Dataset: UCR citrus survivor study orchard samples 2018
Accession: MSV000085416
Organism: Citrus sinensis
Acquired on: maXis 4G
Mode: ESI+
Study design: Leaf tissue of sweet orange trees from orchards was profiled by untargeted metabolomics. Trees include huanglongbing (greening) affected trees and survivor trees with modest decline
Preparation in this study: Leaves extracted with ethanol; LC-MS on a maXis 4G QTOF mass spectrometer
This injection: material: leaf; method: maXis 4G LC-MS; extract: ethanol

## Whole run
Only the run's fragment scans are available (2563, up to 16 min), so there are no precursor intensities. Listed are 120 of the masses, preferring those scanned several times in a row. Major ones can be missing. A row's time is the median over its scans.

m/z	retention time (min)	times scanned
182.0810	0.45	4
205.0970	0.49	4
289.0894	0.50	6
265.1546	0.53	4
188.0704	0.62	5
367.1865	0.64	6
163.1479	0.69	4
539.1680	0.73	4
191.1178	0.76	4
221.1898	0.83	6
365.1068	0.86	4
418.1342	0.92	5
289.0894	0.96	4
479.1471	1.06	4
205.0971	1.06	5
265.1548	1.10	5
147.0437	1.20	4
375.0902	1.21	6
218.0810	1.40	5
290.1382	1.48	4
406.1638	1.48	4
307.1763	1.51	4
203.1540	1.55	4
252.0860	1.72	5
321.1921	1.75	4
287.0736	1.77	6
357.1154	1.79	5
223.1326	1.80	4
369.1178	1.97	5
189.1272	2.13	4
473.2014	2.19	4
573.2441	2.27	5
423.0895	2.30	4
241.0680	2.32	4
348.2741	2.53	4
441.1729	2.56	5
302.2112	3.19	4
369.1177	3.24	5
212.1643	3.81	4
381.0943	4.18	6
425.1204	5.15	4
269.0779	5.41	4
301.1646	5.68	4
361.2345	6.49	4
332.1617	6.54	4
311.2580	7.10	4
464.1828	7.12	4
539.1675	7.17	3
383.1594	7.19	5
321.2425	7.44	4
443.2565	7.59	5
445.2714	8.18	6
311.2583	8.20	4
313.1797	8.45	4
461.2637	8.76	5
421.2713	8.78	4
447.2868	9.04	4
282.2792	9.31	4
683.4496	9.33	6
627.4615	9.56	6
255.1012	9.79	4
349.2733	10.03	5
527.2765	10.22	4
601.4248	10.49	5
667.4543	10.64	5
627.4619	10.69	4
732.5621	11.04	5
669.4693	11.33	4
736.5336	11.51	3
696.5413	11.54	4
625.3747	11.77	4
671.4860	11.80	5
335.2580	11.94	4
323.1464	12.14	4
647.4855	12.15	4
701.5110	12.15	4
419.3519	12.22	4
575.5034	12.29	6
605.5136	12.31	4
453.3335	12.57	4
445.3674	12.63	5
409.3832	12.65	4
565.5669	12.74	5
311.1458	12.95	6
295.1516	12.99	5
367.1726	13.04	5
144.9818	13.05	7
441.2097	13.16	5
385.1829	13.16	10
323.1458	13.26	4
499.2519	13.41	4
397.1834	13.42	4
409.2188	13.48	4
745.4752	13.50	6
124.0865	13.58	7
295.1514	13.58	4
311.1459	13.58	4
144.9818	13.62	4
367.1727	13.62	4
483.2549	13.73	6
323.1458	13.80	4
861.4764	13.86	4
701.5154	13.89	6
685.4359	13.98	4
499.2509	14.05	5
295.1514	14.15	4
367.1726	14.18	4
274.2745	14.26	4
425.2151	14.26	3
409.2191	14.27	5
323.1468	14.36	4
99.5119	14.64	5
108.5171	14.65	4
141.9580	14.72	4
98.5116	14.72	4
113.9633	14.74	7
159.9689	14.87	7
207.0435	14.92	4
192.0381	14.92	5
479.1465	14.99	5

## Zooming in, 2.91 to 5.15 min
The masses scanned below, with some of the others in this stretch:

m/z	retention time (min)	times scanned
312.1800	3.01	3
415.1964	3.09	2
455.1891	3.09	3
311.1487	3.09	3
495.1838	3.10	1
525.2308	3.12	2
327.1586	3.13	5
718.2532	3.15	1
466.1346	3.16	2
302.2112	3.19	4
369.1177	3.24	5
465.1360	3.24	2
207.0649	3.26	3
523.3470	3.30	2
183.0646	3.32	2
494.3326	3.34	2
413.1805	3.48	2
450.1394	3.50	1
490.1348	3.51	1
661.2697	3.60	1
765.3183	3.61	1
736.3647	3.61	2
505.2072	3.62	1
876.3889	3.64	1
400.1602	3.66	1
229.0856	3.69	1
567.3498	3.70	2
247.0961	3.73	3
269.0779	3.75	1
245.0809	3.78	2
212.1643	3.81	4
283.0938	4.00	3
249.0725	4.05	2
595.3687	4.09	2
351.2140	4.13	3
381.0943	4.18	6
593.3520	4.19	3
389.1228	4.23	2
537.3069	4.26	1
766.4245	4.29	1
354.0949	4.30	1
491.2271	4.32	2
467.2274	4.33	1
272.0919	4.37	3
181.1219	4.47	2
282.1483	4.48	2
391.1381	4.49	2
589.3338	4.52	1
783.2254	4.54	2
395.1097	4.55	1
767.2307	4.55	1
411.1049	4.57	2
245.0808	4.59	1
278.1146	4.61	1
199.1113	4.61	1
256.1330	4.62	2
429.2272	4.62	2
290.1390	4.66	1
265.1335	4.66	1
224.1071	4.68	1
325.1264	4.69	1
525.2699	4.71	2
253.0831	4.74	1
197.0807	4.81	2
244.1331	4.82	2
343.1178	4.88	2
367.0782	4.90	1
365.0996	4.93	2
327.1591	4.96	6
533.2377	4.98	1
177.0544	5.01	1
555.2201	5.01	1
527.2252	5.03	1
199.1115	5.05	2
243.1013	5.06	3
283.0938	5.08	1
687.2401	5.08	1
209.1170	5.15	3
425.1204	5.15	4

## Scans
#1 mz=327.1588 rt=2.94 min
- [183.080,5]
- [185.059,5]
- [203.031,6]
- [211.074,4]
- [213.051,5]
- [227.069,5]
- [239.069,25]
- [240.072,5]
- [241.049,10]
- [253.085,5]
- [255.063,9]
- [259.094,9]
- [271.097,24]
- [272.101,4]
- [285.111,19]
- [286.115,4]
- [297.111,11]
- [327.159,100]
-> C20H23O4+; most likely C20H22O4 as [M+H]+. No structure assigned. (p = 0.98).
Annotated peaks:
  327.159 C20H23O4+ (precursor)
  297.111 C18H17O4+
  285.111 C17H17O4+
  271.097 C16H15O4+
  255.063 C15H11O4+
  253.085 C16H13O3+
  241.049 C14H9O4+
  239.069 C15H11O3+
  227.069 C14H11O3+
  211.074 C14H11O2+
  185.059 C12H9O2+
  183.080 C13H11O+
Possible structures for C20H22O4 [M+H]+ (probability):
  Dentatin, C=CC(C)(C)c1c2c(c(OC)c3ccc(=O)oc13)C=CC(C)(C)O2 0.29
  C=CC(C)(C)c1c(OC)c2c(c3ccc(=O)oc13)OC(C)(C)C=C2 0.17
  none of these 0.54

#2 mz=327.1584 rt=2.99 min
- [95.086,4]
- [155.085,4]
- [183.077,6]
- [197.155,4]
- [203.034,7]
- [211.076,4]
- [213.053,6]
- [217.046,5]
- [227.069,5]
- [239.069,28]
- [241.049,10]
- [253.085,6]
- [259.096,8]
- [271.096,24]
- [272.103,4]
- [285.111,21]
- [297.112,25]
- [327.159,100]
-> C20H23O4+; most likely C20H22O4 as [M+H]+. No structure assigned. (p = 0.97).
Annotated peaks:
  327.159 C20H23O4+ (precursor)
  297.112 C18H17O4+
  285.111 C17H17O4+
  272.103 C16H16O4+•
  271.096 C16H15O4+
  259.096 C15H15O4+
  253.085 C16H13O3+
  241.049 C14H9O4+
  239.069 C15H11O3+
  227.069 C14H11O3+
  213.053 C13H9O3+
  203.034 C11H7O4+
  155.085 C12H11+
Possible structures for C20H22O4 [M+H]+ (probability):
  Dentatin, C=CC(C)(C)c1c2c(c(OC)c3ccc(=O)oc13)C=CC(C)(C)O2 0.29
  C=CC(C)(C)c1c(OC)c2c(c3ccc(=O)oc13)OC(C)(C)C=C2 0.17
  none of these 0.54

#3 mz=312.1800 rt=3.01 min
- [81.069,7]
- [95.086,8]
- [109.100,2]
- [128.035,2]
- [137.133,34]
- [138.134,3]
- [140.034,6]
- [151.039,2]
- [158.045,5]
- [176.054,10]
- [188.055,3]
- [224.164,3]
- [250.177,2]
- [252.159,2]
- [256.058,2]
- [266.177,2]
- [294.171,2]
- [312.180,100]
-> C16H26NO5+; most likely C16H25NO5 as [M+H]+. No structure assigned. (p = 0.73).
Annotated peaks:
  312.180 C16H26NO5+ (precursor)
  252.159 C14H22NO3+
  224.164 C13H22NO2+
  188.055 C7H10NO5+
  176.054 C6H10NO5+
  158.045 C6H8NO4+
  151.039 C8H7O3+
  140.034 C6H6NO3+
  137.133 C10H17+
  95.086 C7H11+
  81.069 C6H9+

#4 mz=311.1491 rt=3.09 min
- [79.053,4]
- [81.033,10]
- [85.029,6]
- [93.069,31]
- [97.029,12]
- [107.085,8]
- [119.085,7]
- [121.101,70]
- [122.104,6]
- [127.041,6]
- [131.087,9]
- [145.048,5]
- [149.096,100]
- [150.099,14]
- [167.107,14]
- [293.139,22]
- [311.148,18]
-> Composition C16H23O6+; not identified further. (p = 1.00).
Annotated peaks:
  311.148 C16H23O6+ (precursor)
  149.096 C10H13O+
  121.101 C9H13+
  119.085 C9H11+
  107.085 C8H11+
  93.069 C7H9+
  85.029 C4H5O2+
  81.033 C5H5O+
  79.053 C6H7+

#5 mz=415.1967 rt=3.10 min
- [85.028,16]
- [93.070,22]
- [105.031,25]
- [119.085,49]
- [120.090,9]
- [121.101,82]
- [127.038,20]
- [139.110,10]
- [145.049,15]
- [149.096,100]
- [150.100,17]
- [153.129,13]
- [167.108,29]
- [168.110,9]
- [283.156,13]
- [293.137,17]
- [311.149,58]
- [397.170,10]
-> Composition C20H31O9+; not identified further. (p = 0.99).
Annotated peaks:
  311.149 C16H23O6+
  293.137 C16H21O5+
  149.096 C10H13O+
  145.049 C6H9O4+
  127.038 C6H7O3+
  121.101 C9H13+
  119.085 C9H11+
  93.070 C7H9+
  85.028 C4H5O2+

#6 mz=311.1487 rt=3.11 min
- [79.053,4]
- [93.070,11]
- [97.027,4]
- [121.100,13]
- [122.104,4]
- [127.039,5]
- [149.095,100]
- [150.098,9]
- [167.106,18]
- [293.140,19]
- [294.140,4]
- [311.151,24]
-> Composition C16H23O6+; not identified further. (p = 1.00).
Annotated peaks:
  311.151 C16H23O6+ (precursor)
  167.106 C10H15O2+
  149.095 C10H13O+
  127.039 C6H7O3+
  121.100 C9H13+
  97.027 C5H5O2+
  93.070 C7H9+
Possible structures for C16H26O8 [M+H-2H2O]+ (probability):
  CC(C)(O)C1CC=C(C(=O)OCC(O)C(O)C(O)C(O)C=O)CC1 0.09
  Eucalmaidin a, CC(C)(O)C1CC=C(C(=O)OCC2OC(O)C(O)C(O)C2O)CC1 0.05
  none of these 0.86

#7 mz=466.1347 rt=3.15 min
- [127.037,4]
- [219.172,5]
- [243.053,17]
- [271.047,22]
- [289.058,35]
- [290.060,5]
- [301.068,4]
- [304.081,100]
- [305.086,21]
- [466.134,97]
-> C21H24NO11+; most likely C21H23NO11 as [M+H]+. No structure assigned. (p = 0.96).
Annotated peaks:
  466.134 C21H24NO11+ (precursor)
  304.081 C15H14NO6+
  289.058 C14H11NO6+•
  271.047 C14H9NO5+•
  243.053 C13H9NO4+•

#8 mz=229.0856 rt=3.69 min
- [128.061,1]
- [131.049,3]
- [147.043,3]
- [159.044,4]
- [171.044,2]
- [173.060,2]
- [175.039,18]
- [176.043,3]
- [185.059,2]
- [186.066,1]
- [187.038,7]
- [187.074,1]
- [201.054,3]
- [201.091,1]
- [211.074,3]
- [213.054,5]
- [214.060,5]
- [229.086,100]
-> Composition C14H13O3+; not identified further. (p = 1.00).
Annotated peaks:
  229.086 C14H13O3+ (precursor)
  213.054 C13H9O3+
  211.074 C14H11O2+
  201.091 C13H13O2+
  201.054 C12H9O3+
  187.074 C12H11O2+
  187.038 C11H7O3+
  185.059 C12H9O2+
  175.039 C10H7O3+
  171.044 C11H7O2+
  159.044 C10H7O2+
  147.043 C9H7O2+
  131.049 C9H7O+

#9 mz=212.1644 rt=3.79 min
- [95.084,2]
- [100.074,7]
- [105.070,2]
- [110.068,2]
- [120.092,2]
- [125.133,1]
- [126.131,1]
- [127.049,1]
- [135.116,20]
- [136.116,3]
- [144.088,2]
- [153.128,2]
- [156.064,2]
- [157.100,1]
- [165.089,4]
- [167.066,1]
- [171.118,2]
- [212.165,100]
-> Composition C12H22NO2+; not identified further. (p = 0.99).
Annotated peaks:
  212.165 C12H22NO2+ (precursor)
  135.116 C10H15+
  125.133 C9H17+
  105.070 C8H9+
  100.074 C5H10NO+
  95.084 C7H11+

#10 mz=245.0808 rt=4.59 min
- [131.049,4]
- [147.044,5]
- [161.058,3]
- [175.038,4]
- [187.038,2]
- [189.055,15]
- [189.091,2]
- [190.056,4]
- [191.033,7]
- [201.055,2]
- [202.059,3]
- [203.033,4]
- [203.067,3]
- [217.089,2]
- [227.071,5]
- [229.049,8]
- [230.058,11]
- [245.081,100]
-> C14H13O4+; most likely C14H12O4 as [M+H]+. No structure assigned.

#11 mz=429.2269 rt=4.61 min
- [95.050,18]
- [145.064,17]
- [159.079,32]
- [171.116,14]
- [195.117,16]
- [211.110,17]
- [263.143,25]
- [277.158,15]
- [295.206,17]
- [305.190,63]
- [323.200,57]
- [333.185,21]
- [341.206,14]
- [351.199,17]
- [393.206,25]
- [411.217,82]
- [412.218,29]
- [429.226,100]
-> C25H33O6+; most likely C25H32O6 as [M+H]+. No structure assigned. (p = 0.78).
Annotated peaks:
  429.226 C25H33O6+ (precursor)
  411.217 C25H31O5+
  393.206 C25H29O4+
  333.185 C23H25O2+
  323.200 C22H27O2+
  295.206 C21H27O+
  277.158 C20H21O+
  263.143 C19H19O+
  211.110 C15H15O+
  195.117 C15H15+
  171.116 C13H15+
  159.079 C11H11O+
  145.064 C10H9O+

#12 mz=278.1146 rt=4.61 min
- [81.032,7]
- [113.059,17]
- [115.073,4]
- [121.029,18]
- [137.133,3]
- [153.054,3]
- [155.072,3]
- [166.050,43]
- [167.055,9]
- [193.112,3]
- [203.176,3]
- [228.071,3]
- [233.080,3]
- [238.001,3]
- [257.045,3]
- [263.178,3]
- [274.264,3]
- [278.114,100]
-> Composition C16H17NNaO2+; not identified further. Another ion of the same compound would help confirm this.

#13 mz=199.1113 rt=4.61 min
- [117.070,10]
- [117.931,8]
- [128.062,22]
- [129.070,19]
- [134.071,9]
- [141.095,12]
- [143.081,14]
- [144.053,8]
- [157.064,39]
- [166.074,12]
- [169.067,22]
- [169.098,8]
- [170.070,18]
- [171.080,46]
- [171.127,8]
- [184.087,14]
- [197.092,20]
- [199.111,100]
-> Composition C14H15O+; not identified further.

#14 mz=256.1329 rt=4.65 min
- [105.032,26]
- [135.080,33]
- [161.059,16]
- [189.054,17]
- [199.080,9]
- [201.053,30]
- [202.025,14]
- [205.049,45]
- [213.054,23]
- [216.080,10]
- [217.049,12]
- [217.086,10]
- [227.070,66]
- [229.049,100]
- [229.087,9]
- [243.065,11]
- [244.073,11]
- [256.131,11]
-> Tentative composition C16H18NO2+. Some main peaks are unassigned, so the spectrum may be mixed.

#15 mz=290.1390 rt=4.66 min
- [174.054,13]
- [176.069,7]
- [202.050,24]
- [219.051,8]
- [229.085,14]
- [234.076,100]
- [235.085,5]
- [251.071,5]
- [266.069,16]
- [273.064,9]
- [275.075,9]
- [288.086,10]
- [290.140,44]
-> C16H20NO4+; most likely C16H19NO4 as [M+H]+. No structure assigned. (p = 0.87).
Annotated peaks:
  290.140 C16H20NO4+ (precursor)
  234.076 C12H12NO4+
  229.085 C14H13O3+
  202.050 C11H8NO3+
  174.054 C10H8NO2+

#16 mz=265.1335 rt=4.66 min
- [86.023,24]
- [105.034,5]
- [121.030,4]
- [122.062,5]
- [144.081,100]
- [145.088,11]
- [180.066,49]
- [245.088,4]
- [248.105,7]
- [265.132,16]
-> Tentatively N-[2-(1H-indol-3-yl)ethyl]benzamide, O=C(NCCc1c[nH]c2ccccc12)c1ccccc1 (C17H16N2O, [M+H]+). (p = 0.66).
Annotated peaks:
  265.132 C17H17N2O+ (precursor)
  248.105 C17H14NO+
  145.088 C10H11N+•
  144.081 C10H10N+
Possible structures for C17H16N2O [M+H]+ (probability):
  N-[2-(1H-indol-3-yl)ethyl]benzamide, O=C(NCCc1c[nH]c2ccccc12)c1ccccc1 0.66
  2-[2-(1H-indol-3-yl)ethyliminomethyl]phenol, Oc1ccccc1C=NCCc1c[nH]c2ccccc12 0.05
  none of these 0.29

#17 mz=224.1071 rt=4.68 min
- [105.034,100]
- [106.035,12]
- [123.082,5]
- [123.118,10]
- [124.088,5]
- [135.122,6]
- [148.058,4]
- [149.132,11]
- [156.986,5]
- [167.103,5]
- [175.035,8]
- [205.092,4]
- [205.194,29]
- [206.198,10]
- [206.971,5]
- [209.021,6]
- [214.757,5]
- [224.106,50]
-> Composition C15H14NO+; not identified further. A better scan would help confirm this. (p = 0.98).
Annotated peaks:
  224.106 C15H14NO+ (precursor)
  105.034 C7H5O+

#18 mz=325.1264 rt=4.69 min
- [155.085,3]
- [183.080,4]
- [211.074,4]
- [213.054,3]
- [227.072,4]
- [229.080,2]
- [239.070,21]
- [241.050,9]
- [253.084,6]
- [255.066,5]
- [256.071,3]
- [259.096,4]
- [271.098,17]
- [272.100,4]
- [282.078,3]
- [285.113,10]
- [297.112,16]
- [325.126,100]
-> Reads as metal adduct ion. (p = 0.62)

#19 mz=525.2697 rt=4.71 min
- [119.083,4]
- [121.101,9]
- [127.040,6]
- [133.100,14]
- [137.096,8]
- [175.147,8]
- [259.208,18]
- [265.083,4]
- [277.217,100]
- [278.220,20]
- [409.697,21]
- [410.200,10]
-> Tentative composition C27H41O10+. A better scan would help confirm this.

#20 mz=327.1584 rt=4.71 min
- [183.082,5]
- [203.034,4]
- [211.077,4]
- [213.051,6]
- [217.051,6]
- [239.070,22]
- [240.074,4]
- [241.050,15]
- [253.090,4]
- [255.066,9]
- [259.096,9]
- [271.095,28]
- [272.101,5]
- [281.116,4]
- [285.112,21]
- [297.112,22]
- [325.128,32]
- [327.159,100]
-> C20H23O4+; most likely C20H22O4 as [M+H]+. No structure assigned. (p = 0.97).
Annotated peaks:
  327.159 C20H23O4+ (precursor)
  297.112 C18H17O4+
  285.112 C17H17O4+
  281.116 C18H17O3+
  271.095 C16H15O4+
  259.096 C15H15O4+
  239.070 C15H11O3+
  203.034 C11H7O4+
Possible structures for C20H22O4 [M+H]+ (probability):
  Dentatin, C=CC(C)(C)c1c2c(c(OC)c3ccc(=O)oc13)C=CC(C)(C)O2 0.29
  C=CC(C)(C)c1c(OC)c2c(c3ccc(=O)oc13)OC(C)(C)C=C2 0.17
  none of these 0.54

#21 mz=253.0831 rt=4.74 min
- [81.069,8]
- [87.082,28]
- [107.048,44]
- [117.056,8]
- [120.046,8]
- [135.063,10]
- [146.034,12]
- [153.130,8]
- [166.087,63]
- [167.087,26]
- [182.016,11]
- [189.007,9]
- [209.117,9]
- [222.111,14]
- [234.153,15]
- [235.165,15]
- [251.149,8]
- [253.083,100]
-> Tentative composition C14H14NaO3+. Another ion of the same compound would help confirm this.

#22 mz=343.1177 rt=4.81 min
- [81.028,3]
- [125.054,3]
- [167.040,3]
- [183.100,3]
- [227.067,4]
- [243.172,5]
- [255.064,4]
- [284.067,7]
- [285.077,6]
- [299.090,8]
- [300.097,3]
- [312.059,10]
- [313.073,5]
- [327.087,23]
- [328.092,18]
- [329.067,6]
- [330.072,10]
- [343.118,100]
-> C19H19O6+; most likely C19H18O6 as [M+H]+. No structure assigned.

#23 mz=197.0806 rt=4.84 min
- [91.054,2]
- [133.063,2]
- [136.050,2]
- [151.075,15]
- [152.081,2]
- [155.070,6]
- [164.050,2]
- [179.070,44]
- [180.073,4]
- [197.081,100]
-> C10H13O4+; most likely C10H12O4 as [M+H]+. No structure assigned. A better scan would help confirm this. (p = 0.84).
Annotated peaks:
  197.081 C10H13O4+ (precursor)
  179.070 C10H11O3+
  155.070 C8H11O3+
  151.075 C9H11O2+
  133.063 C9H9O+
  91.054 C7H7+
Possible structures for C10H12O4 [M+H]+ (probability):
  Xanthoxylin, COc1cc(O)c(C(C)=O)c(OC)c1 0.23
  Ebracteolata cpd B, COc1cc(O)c(C)c(O)c1C(C)=O 0.09
  2',6'-Dimethoxy-4'-hydroxyacetophenone, COc1cc(O)cc(OC)c1C(C)=O 0.08
  COc1cc(O)c(C(C)=O)c(O)c1C 0.08
  none of these 0.52

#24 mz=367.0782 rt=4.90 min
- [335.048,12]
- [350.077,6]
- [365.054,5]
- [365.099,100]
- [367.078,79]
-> Tentative composition C18H16NaO7+. A better scan would help confirm this. Some main peaks are unassigned, so the spectrum may be mixed.

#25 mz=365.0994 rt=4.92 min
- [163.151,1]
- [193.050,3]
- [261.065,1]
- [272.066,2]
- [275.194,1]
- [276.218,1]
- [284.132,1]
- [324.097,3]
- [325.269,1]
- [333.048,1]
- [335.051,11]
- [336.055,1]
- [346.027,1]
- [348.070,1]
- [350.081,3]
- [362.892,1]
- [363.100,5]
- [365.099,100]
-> Comes out with scan 22, and together they fit one molecule, C19H18O6, as [M+H]+ there and [M+Na]+ here. That would make the ion C19H18NaO6+.

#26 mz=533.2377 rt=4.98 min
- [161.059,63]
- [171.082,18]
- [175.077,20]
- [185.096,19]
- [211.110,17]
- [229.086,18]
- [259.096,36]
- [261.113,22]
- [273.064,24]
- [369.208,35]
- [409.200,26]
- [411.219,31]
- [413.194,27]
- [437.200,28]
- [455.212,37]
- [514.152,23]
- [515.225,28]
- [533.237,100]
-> Composition C28H37O10+; not identified further.

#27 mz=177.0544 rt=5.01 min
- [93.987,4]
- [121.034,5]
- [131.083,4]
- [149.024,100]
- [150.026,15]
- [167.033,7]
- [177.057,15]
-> Composition C10H9O3+; not identified further. A better scan would help confirm this. (p = 0.98).
Annotated peaks:
  149.024 C8H5O3+
Possible structures for C10H10O4 [M+H-H2O]+ (probability):
  Monoethyl phthalate, CCOC(=O)c1ccccc1C(=O)O 0.32
  none of these 0.68

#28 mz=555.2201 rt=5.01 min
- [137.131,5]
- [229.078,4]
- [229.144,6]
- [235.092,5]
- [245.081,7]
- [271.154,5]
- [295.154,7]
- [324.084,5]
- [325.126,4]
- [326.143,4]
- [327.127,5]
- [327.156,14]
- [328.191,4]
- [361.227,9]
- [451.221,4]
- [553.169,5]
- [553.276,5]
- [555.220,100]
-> Tentative composition C28H36NaO10+. A better scan would help confirm this.

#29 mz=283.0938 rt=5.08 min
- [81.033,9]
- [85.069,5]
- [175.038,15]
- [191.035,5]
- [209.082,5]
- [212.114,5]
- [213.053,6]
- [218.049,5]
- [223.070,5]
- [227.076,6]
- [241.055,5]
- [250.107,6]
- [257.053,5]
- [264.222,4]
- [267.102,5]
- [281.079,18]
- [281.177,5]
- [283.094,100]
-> Composition C15H16NaO4+; not identified further. Another ion of the same compound would help confirm this.

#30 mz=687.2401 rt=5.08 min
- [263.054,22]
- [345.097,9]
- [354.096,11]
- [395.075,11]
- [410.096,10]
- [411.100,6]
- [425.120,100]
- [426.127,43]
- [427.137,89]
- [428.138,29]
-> Tentative composition C36H40NaO12+. (p = 0.61).
Annotated peaks:
  395.075 C21H15O8+
  345.097 C18H17O7+
  263.054 C13H11O6+

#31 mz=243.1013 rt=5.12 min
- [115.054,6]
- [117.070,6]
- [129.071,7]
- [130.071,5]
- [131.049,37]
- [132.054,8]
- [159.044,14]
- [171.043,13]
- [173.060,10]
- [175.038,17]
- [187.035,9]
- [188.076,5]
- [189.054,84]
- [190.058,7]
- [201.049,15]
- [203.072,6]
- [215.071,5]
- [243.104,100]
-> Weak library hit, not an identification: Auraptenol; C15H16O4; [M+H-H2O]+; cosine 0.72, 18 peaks. Tentative formulas, best first: C15H15O3+, score 0.88. Assuming C15H15O3+: fragment formulas: 189.054 C11H9O3+, 175.038 C10H7O3+, 173.060 C11H9O2+, 171.043 C11H7O2+, 159.044 C10H7O2+, 131.049 C9H7O+, 117.070 C9H9+, 115.054 C9H7+. Losses from the precursor: C5H8 to 175.038.

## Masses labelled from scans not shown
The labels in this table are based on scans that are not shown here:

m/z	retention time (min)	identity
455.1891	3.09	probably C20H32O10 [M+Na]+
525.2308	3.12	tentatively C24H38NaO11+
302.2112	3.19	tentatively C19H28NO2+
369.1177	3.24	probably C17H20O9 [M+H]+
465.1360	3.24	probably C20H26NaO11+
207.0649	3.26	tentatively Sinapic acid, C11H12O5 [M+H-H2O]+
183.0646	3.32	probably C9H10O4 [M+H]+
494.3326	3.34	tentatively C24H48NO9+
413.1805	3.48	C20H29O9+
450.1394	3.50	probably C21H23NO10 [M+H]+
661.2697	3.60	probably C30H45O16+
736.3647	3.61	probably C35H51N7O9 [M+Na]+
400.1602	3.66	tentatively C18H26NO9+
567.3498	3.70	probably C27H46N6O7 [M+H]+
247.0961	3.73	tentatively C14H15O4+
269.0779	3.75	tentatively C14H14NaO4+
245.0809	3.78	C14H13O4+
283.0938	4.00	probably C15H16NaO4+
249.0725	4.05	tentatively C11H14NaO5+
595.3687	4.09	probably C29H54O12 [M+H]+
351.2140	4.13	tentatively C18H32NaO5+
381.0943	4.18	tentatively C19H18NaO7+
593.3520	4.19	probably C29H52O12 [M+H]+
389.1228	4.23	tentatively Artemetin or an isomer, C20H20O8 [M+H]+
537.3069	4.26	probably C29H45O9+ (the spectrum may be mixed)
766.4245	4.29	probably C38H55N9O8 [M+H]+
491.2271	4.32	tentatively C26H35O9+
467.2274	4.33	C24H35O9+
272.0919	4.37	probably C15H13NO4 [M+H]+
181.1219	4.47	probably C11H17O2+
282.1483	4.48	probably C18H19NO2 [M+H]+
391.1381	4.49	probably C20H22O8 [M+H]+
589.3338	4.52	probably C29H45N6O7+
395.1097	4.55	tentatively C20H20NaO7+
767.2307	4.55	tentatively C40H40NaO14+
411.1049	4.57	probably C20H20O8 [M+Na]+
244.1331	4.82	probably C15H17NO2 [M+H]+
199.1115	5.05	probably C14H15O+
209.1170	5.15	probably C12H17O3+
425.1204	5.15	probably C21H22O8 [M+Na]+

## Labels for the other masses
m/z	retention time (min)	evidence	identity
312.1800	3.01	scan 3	probably C16H25NO5 [M+H]+
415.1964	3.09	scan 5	C20H31O9+
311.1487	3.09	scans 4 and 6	C16H23O6+
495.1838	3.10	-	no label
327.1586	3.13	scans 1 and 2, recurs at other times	probably C20H22O4 [M+H]+ (perhaps background, or a peak's tail)
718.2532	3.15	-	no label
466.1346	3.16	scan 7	probably C21H23NO11 [M+H]+
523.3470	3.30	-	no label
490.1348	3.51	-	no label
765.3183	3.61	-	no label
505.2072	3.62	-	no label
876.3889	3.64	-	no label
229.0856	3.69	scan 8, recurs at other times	C14H13O3+ (perhaps background, or a peak's tail)
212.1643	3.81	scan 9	C12H22NO2+
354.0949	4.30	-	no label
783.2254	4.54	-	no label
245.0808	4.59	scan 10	probably C14H12O4 [M+H]+
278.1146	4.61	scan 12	probably C16H17NNaO2+
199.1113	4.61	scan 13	probably C14H15O+
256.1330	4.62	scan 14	tentatively C16H18NO2+ (the spectrum may be mixed)
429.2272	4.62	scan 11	probably C25H32O6 [M+H]+
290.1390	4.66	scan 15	probably C16H19NO4 [M+H]+
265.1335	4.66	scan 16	tentatively N-[2-(1H-indol-3-yl)ethyl]benzamide, C17H16N2O [M+H]+
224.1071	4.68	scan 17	probably C15H14NO+
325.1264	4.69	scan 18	probably a metal adduct ion
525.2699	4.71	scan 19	tentatively C27H41O10+
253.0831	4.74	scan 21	tentatively C14H14NaO3+
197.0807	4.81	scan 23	probably C10H12O4 [M+H]+
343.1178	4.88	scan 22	probably C19H18O6 [M+H]+
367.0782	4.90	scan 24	tentatively C18H16NaO7+ (the spectrum may be mixed)
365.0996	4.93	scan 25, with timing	probably [M+Na]+ of the molecule that gives 343.1178 (C19H18O6)
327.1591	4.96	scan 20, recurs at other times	probably C20H22O4 [M+H]+ (perhaps background, or a peak's tail)
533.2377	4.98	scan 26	probably C28H37O10+
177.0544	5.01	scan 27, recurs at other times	probably C10H9O3+ (perhaps background, or a peak's tail)
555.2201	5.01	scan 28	tentatively C28H36NaO10+
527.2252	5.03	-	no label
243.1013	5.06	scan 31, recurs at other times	no label (perhaps background, or a peak's tail)
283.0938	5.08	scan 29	probably C15H16NaO4+
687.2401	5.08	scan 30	tentatively C36H40NaO12+

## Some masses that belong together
- At 4.88 min, 2 masses probably come from one molecule, C19H18O6: 343.1178 [M+H]+ and 365.0996 [M+Na]+.